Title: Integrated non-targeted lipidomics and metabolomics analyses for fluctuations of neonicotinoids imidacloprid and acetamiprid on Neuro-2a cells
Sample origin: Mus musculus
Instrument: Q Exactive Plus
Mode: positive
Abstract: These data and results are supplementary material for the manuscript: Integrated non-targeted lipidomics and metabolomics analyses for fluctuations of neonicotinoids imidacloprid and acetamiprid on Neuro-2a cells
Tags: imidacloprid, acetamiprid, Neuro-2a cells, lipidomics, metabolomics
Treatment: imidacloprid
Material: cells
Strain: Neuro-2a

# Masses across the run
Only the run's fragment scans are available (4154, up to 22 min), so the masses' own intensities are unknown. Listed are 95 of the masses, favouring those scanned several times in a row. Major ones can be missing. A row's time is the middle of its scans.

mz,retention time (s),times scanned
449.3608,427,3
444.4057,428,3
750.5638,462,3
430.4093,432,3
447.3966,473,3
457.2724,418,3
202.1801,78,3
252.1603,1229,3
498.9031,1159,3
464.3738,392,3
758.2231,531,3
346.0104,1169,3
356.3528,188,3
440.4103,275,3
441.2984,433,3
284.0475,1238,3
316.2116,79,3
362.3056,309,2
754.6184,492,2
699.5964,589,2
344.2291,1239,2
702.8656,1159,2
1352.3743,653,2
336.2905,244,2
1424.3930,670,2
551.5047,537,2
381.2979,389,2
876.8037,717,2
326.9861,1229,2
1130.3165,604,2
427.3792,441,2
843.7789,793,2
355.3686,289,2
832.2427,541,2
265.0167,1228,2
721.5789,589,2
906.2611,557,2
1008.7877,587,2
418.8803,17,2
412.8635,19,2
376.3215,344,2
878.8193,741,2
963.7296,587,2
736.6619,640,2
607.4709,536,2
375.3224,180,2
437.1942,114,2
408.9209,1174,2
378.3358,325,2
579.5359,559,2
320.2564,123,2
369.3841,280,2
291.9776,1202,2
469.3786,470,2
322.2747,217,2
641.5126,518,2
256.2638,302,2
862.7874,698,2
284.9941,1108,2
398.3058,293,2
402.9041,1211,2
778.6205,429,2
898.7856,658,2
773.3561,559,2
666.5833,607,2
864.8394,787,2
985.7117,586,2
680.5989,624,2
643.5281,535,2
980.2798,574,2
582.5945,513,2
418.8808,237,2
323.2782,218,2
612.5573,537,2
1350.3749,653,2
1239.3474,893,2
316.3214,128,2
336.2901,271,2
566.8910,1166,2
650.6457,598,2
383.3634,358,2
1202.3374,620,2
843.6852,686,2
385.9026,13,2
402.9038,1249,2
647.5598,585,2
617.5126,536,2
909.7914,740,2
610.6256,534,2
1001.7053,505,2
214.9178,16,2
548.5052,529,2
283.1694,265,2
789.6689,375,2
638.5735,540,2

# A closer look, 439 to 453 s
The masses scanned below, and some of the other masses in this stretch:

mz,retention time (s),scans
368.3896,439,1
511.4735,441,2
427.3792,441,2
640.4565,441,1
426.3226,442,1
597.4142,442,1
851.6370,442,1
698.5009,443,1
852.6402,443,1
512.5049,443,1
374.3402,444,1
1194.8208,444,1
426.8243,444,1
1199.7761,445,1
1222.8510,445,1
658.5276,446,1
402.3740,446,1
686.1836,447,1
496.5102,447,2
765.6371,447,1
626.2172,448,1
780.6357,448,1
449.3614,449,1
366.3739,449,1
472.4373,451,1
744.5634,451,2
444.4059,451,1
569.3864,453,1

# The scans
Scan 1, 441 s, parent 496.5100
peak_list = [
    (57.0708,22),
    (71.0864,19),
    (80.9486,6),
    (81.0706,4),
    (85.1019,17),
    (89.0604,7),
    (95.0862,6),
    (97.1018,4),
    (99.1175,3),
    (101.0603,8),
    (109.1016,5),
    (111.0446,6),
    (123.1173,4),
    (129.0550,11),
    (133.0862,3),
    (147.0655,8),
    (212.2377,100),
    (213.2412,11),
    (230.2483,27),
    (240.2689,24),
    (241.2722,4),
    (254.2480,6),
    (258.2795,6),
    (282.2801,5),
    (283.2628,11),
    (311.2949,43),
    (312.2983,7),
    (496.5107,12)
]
Candidate ion formulas, none certain: C32H66NO2+ 0.82. If right, neutral C32H65NO2, [M+H]+. If C32H66NO2+: fragments: 311.2949 C20H39O2+, 282.2801 C18H36NO+, 258.2795 C16H36NO+, 254.2480 C16H32NO+, 240.2689 C16H34N+, 230.2483 C14H32NO+, 212.2377 C14H30N+, 109.1016 C8H13+, 101.0603 C5H9O2+, 95.0862 C7H11+, 85.1019 C6H13+, 71.0864 C5H11+, 57.0708 C4H9+.

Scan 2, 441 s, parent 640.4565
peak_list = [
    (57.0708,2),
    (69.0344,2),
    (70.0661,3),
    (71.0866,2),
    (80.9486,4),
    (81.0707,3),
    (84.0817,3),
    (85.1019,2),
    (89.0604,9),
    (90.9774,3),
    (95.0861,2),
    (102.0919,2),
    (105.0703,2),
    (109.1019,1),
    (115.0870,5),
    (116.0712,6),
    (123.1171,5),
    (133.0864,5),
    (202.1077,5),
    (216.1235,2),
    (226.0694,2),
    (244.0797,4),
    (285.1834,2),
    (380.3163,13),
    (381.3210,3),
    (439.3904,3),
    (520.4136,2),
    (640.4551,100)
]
Low-mass fragments fit 116.0712 C5H10NO2+, 115.0870 C5H11N2O+, 109.1019 C8H13+, 105.0703 C8H9+, 102.0919 C5H12NO+, 95.0861 C7H11+, 89.0604 C4H9O2+, 85.1019 C6H13+, 84.0817 C5H10N+, 81.0707 C6H9+, 71.0866 C5H11+, 70.0661 C4H8N+, 69.0344 C4H5O+, 57.0708 C4H9+. Possible markers: 89.0604 (polyethylene glycol unit), 84.0817 (lysine or pipecolate immonium), 70.0661 (proline immonium).

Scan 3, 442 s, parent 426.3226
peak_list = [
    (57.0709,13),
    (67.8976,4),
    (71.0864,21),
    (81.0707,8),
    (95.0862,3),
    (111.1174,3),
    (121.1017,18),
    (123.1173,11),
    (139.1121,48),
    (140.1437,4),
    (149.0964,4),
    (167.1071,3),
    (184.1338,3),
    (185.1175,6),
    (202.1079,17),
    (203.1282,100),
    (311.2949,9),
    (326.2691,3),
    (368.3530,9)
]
Candidate ion formulas, none certain: C24H44NO5+ 0.89. If C24H44NO5+: peaks explained: 311.2949 C20H39O2+, 203.1282 C10H19O4+, 202.1079 C9H16NO4+, 185.1175 C10H17O3+, 139.1121 C9H15O+, 121.1017 C9H13+, 81.0707 C6H9+, 71.0864 C5H11+, 57.0709 C4H9+.

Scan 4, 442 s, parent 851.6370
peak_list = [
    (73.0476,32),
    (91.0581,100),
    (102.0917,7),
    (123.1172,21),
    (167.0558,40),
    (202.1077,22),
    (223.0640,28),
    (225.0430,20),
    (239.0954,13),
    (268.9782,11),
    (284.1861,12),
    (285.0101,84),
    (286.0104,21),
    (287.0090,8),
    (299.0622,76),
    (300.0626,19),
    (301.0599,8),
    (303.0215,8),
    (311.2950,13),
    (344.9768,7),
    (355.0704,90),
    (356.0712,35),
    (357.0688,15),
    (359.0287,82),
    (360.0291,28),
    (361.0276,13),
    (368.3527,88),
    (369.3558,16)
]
No confident match or formula.

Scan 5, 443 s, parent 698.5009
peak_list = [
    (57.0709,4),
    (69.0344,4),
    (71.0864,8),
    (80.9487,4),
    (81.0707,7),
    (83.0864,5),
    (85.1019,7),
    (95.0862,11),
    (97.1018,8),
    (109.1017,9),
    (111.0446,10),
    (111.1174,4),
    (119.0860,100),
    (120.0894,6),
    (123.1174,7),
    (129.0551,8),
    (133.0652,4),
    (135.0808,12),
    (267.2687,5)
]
Tentative composition C42H68NO7+.
Fragment ions: m/z 267.2687 C18H35O+; m/z 135.0808 C9H11O+; m/z 129.0551 C6H9O3+; m/z 119.0860 C9H11+; m/z 111.1174 C8H15+; m/z 111.0446 C6H7O2+; m/z 109.1017 C8H13+; m/z 97.1018 C7H13+; m/z 95.0862 C7H11+; m/z 85.1019 C6H13+; m/z 83.0864 C6H11+; m/z 81.0707 C6H9+; m/z 71.0864 C5H11+; m/z 57.0709 C4H9+
Chance of each structure for C42H64O7 [M+NH4]+: CCCCCCCCCCCCCCCCCC(=O)OCC(O)C1OC(c2ccc(C)c(C)c2)OC2COC(c3ccc(C)c(C)c3)OC21: 0.14; not listed: 0.86

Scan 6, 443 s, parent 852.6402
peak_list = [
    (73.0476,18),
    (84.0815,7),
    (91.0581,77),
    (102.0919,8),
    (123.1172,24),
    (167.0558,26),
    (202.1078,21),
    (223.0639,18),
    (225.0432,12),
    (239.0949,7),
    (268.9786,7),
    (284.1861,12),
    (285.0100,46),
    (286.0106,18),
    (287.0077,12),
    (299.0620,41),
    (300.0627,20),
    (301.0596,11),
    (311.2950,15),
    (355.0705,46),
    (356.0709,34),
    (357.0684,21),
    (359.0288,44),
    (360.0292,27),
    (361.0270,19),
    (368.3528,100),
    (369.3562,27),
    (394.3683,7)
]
Low-mass fragments fit 102.0919 C5H12NO+, 84.0815 C5H10N+.

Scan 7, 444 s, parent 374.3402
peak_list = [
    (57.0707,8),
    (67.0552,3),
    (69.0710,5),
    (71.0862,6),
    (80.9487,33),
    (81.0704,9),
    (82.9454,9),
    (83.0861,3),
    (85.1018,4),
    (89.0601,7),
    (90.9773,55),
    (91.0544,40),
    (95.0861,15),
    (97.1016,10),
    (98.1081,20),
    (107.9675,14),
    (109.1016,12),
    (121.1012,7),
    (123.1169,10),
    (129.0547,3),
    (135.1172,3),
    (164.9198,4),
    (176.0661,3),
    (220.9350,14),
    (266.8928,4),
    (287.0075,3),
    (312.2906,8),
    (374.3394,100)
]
Low-mass fragments fit 135.1172 C10H15+, 121.1012 C9H13+, 109.1016 C8H13+, 97.1016 C7H13+, 95.0861 C7H11+, 91.0544 C7H7+, 89.0601 C4H9O2+, 85.1018 C6H13+, 83.0861 C6H11+, 81.0704 C6H9+, 71.0862 C5H11+, 69.0710 C5H9+, 67.0552 C5H7+, 57.0707 C4H9+. Possible markers: 91.0544 (benzyl or tropylium).

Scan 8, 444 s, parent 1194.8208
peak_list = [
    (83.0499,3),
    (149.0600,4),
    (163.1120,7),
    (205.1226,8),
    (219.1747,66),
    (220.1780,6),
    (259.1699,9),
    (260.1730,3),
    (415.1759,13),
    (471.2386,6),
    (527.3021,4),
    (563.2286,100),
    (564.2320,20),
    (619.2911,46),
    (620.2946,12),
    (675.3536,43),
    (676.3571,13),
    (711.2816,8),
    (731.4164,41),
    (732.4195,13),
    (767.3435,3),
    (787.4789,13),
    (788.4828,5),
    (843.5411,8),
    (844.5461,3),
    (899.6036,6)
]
Tentative composition C73H112NO12+.

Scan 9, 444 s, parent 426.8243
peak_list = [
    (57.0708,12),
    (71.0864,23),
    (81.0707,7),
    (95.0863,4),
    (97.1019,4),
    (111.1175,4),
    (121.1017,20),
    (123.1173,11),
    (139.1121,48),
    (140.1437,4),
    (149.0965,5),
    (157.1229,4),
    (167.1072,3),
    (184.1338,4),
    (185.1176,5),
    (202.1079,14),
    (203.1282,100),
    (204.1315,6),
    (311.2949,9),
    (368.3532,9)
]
Low-mass fragments fit 121.1017 C9H13+, 81.0707 C6H9+, 71.0864 C5H11+, 57.0708 C4H9+.

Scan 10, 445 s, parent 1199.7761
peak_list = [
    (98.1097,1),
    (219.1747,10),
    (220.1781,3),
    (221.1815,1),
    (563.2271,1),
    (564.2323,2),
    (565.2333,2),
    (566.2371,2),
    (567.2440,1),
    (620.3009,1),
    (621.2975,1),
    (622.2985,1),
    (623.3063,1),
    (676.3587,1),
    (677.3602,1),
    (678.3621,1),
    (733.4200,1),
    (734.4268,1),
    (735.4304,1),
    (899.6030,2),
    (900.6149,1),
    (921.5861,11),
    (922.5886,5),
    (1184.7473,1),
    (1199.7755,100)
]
Likely Antioxidant 1010, CC(C)(C)c1cc(CCC(=O)OCC(COC(=O)CCc2cc(C(C)(C)C)c(O)c(C(C)(C)C)c2)(COC(=O)CCc2cc(C(C)(C)C)c(O)c(C(C)(C)C)c2)COC(=O)CCc2cc(C(C)(C)C)c(O)c(C(C)(C)C)c2)cc(C(C)(C)C)c1O (C73H108O12, [M+Na]+).
Fragment ions: m/z 1199.7755 C73H108NaO12+ precursor; m/z 921.5861 C56H82NaO9+; m/z 219.1747 C15H23O+ from *Cc1cc(C(C)(C)C)c(O)c(C(C)(C)C)c1
Chance of each structure for C73H108O12 [M+Na]+: Antioxidant 1010, CC(C)(C)c1cc(CCC(=O)OCC(COC(=O)CCc2cc(C(C)(C)C)c(O)c(C(C)(C)C)c2)(COC(=O)CCc2cc(C(C)(C)C)c(O)c(C(C)(C)C)c2)COC(=O)CCc2cc(C(C)(C)C)c(O)c(C(C)(C)C)c2)cc(C(C)(C)C)c1O: 0.72; not listed: 0.28

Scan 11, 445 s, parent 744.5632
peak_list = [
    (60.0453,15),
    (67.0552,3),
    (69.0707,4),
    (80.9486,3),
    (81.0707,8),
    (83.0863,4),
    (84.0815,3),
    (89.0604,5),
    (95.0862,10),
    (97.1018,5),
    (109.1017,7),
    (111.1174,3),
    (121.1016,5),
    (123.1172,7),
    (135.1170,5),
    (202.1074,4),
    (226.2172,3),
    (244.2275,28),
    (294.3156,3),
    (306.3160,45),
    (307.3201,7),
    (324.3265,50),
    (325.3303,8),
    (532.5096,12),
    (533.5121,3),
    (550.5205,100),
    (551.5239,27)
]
C41H78NO10+; most likely C41H77NO10 as [M+H]+. No structure assigned.
Fragment ions: m/z 550.5205 C35H68NO3+ (loss of C6H10O7); m/z 532.5096 C35H66NO2+; m/z 324.3265 C21H42NO+; m/z 306.3160 C21H40N+; m/z 244.2275 C14H30NO2+; m/z 202.1074 C9H16NO4+; m/z 135.1170 C10H15+; m/z 121.1016 C9H13+; m/z 109.1017 C8H13+; m/z 97.1018 C7H13+; m/z 95.0862 C7H11+; m/z 83.0863 C6H11+; m/z 81.0707 C6H9+; m/z 60.0453 C2H6NO+

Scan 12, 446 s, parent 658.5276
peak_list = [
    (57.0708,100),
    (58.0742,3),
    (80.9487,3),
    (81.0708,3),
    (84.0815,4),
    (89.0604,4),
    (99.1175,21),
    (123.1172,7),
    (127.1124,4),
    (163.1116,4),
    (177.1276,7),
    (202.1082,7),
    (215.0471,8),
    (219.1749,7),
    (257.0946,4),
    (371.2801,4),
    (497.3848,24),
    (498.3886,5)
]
[M+NH4]+ of C37H68O8; a weak lead is CCCCC(CC)C(=O)OCC(COC(=O)C(CC)CCCC)(COC(=O)C(CC)CCCC)COC(=O)C(CC)CCCC or something close to it. Likely class: Carboxylic acids and derivatives.
Fragment ions: m/z 497.3848 C29H53O6+ (loss of C8H19NO2); m/z 371.2801 C21H39O5+; m/z 219.1749 C15H23O+; m/z 202.1082 C9H16NO4+; m/z 177.1276 C12H17O+; m/z 163.1116 C11H15O+; m/z 127.1124 C8H15O+; m/z 99.1175 C7H15+; m/z 57.0708 C4H9+
Chance of each structure for C37H68O8 [M+NH4]+: CCCCC(CC)C(=O)OCC(COC(=O)C(CC)CCCC)(COC(=O)C(CC)CCCC)COC(=O)C(CC)CCCC: 0.43; CCCC(CCC)C(=O)OCC(COC(=O)C(CCC)CCC)(COC(=O)C(CCC)CCC)COC(=O)C(CCC)CCC: 0.13; CC(C)C(C(=O)OCC(COC(=O)C(C(C)C)C(C)C)(COC(=O)C(C(C)C)C(C)C)COC(=O)C(C(C)C)C(C)C)C(C)C: 0.05; [3-octanoyloxy-2,2-bis(octanoyloxymethyl)propyl] octanoate, CCCCCCCC(=O)OCC(COC(=O)CCCCCCC)(COC(=O)CCCCCCC)COC(=O)CCCCCCC: 0.04; not listed: 0.35

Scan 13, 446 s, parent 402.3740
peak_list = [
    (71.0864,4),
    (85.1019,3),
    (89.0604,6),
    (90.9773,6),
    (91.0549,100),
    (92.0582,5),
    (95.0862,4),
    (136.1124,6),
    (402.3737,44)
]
Candidate ion formulas, none certain: C27H48NO+ 0.74. If right, neutral C27H47NO, [M+H]+. If C27H48NO+: peaks explained: 136.1124 C9H14N+, 95.0862 C7H11+, 91.0549 C7H7+.

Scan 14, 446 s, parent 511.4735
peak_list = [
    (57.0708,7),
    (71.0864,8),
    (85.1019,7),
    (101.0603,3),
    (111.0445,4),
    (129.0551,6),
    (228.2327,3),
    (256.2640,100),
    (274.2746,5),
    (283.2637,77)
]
Ion formula C32H63O4+; adduct and structure open. A better scan would help confirm this. Much of the strong signal is not assigned to this ion.

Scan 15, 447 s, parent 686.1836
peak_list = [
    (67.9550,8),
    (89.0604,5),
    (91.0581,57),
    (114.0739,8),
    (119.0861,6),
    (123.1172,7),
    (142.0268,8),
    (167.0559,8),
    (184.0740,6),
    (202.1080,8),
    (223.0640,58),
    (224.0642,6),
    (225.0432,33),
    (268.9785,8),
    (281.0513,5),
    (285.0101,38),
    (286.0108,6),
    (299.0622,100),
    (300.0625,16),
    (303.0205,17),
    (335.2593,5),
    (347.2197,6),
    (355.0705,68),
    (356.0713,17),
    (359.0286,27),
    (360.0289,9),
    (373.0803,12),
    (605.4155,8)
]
Likely siloxane background ion.

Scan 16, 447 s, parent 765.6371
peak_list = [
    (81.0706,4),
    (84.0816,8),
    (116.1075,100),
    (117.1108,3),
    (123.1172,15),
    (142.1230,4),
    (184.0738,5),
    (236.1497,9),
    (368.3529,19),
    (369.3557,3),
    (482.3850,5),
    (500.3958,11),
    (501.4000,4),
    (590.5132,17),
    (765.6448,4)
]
Low-mass fragments fit 84.0816 C5H10N+.

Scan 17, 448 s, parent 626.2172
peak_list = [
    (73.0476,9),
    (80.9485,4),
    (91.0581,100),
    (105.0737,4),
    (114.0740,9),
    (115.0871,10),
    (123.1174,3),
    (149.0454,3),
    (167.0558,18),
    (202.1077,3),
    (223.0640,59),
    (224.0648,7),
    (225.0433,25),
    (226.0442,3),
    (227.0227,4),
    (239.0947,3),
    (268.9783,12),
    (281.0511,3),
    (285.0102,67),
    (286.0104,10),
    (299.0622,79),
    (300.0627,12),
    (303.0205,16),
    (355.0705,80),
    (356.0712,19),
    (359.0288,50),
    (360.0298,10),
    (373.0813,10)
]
Likely siloxane background ion.

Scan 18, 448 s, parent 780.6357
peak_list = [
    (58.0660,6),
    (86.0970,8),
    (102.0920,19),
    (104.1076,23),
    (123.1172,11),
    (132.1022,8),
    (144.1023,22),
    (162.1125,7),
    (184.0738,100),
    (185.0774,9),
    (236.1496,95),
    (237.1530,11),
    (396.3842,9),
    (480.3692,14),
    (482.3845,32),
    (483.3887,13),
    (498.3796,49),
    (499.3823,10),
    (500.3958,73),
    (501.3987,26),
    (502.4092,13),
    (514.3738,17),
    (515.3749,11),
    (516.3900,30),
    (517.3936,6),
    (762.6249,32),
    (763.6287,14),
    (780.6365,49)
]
Low-mass fragments fit 104.1076 C5H14NO+, 102.0920 C5H12NO+, 86.0970 C5H12N+, 58.0660 C3H8N+. Possible markers: 104.1076 (choline).

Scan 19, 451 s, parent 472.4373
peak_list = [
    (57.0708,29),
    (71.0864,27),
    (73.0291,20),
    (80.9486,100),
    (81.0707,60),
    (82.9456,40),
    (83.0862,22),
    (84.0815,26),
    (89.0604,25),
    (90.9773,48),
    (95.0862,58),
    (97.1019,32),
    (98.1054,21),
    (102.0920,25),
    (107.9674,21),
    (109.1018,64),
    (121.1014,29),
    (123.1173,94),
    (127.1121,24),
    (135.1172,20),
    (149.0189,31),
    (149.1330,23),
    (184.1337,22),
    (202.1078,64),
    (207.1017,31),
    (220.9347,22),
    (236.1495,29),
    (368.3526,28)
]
Tentative composition C28H58NO4+. This ion alone may not settle the call.
Fragment ions: m/z 368.3526 C23H46NO2+ (loss of C5H12O2); m/z 184.1337 C10H18NO2+; m/z 149.1330 C11H17+; m/z 135.1172 C10H15+; m/z 127.1121 C8H15O+; m/z 121.1014 C9H13+; m/z 109.1018 C8H13+; m/z 97.1019 C7H13+; m/z 95.0862 C7H11+; m/z 83.0862 C6H11+; m/z 81.0707 C6H9+; m/z 73.0291 C3H5O2+; m/z 71.0864 C5H11+; m/z 57.0708 C4H9+

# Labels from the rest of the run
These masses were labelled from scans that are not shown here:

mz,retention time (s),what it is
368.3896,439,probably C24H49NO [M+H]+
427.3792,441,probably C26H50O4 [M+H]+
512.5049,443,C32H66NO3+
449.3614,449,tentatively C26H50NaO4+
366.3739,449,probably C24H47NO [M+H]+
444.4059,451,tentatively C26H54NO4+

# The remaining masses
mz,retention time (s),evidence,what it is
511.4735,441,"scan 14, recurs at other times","probably C32H63O4+ (the spectrum may be mixed) (perhaps background, or a peak's tail)"
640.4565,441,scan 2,unlabelled
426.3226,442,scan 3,unlabelled
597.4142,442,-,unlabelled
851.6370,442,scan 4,unlabelled
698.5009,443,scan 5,tentatively C42H68NO7+
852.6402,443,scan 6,unlabelled
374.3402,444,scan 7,unlabelled
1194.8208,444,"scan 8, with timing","probably [M+NH4]+ of the molecule that gives 1199.7761 (likely Antioxidant 1010), usually a lab contaminant"
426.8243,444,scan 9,unlabelled
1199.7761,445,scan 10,"likely Antioxidant 1010, C73H108O12 [M+Na]+, usually a lab contaminant"
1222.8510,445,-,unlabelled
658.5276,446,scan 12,"tentatively CCCCC(CC)C(=O)OCC(COC(=O)C(CC)CCCC)(COC(=O)C(CC)CCCC)COC(=O)C(CC)CCCC or an isomer, C37H68O8 [M+NH4]+, usually a lab contaminant"
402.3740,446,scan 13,unlabelled
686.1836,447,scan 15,probably a siloxane background ion
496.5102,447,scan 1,unlabelled
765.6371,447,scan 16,unlabelled
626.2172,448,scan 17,probably a siloxane background ion
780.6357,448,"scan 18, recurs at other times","unlabelled (perhaps background, or a peak's tail)"
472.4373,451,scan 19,tentatively C28H58NO4+
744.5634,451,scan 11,probably C41H77NO10 [M+H]+
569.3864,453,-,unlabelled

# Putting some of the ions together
- At 445 s, 2 masses probably come from one molecule, likely Antioxidant 1010 (C73H108O12), usually a lab contaminant: 1199.7761 [M+Na]+ and 1194.8208 [M+NH4]+.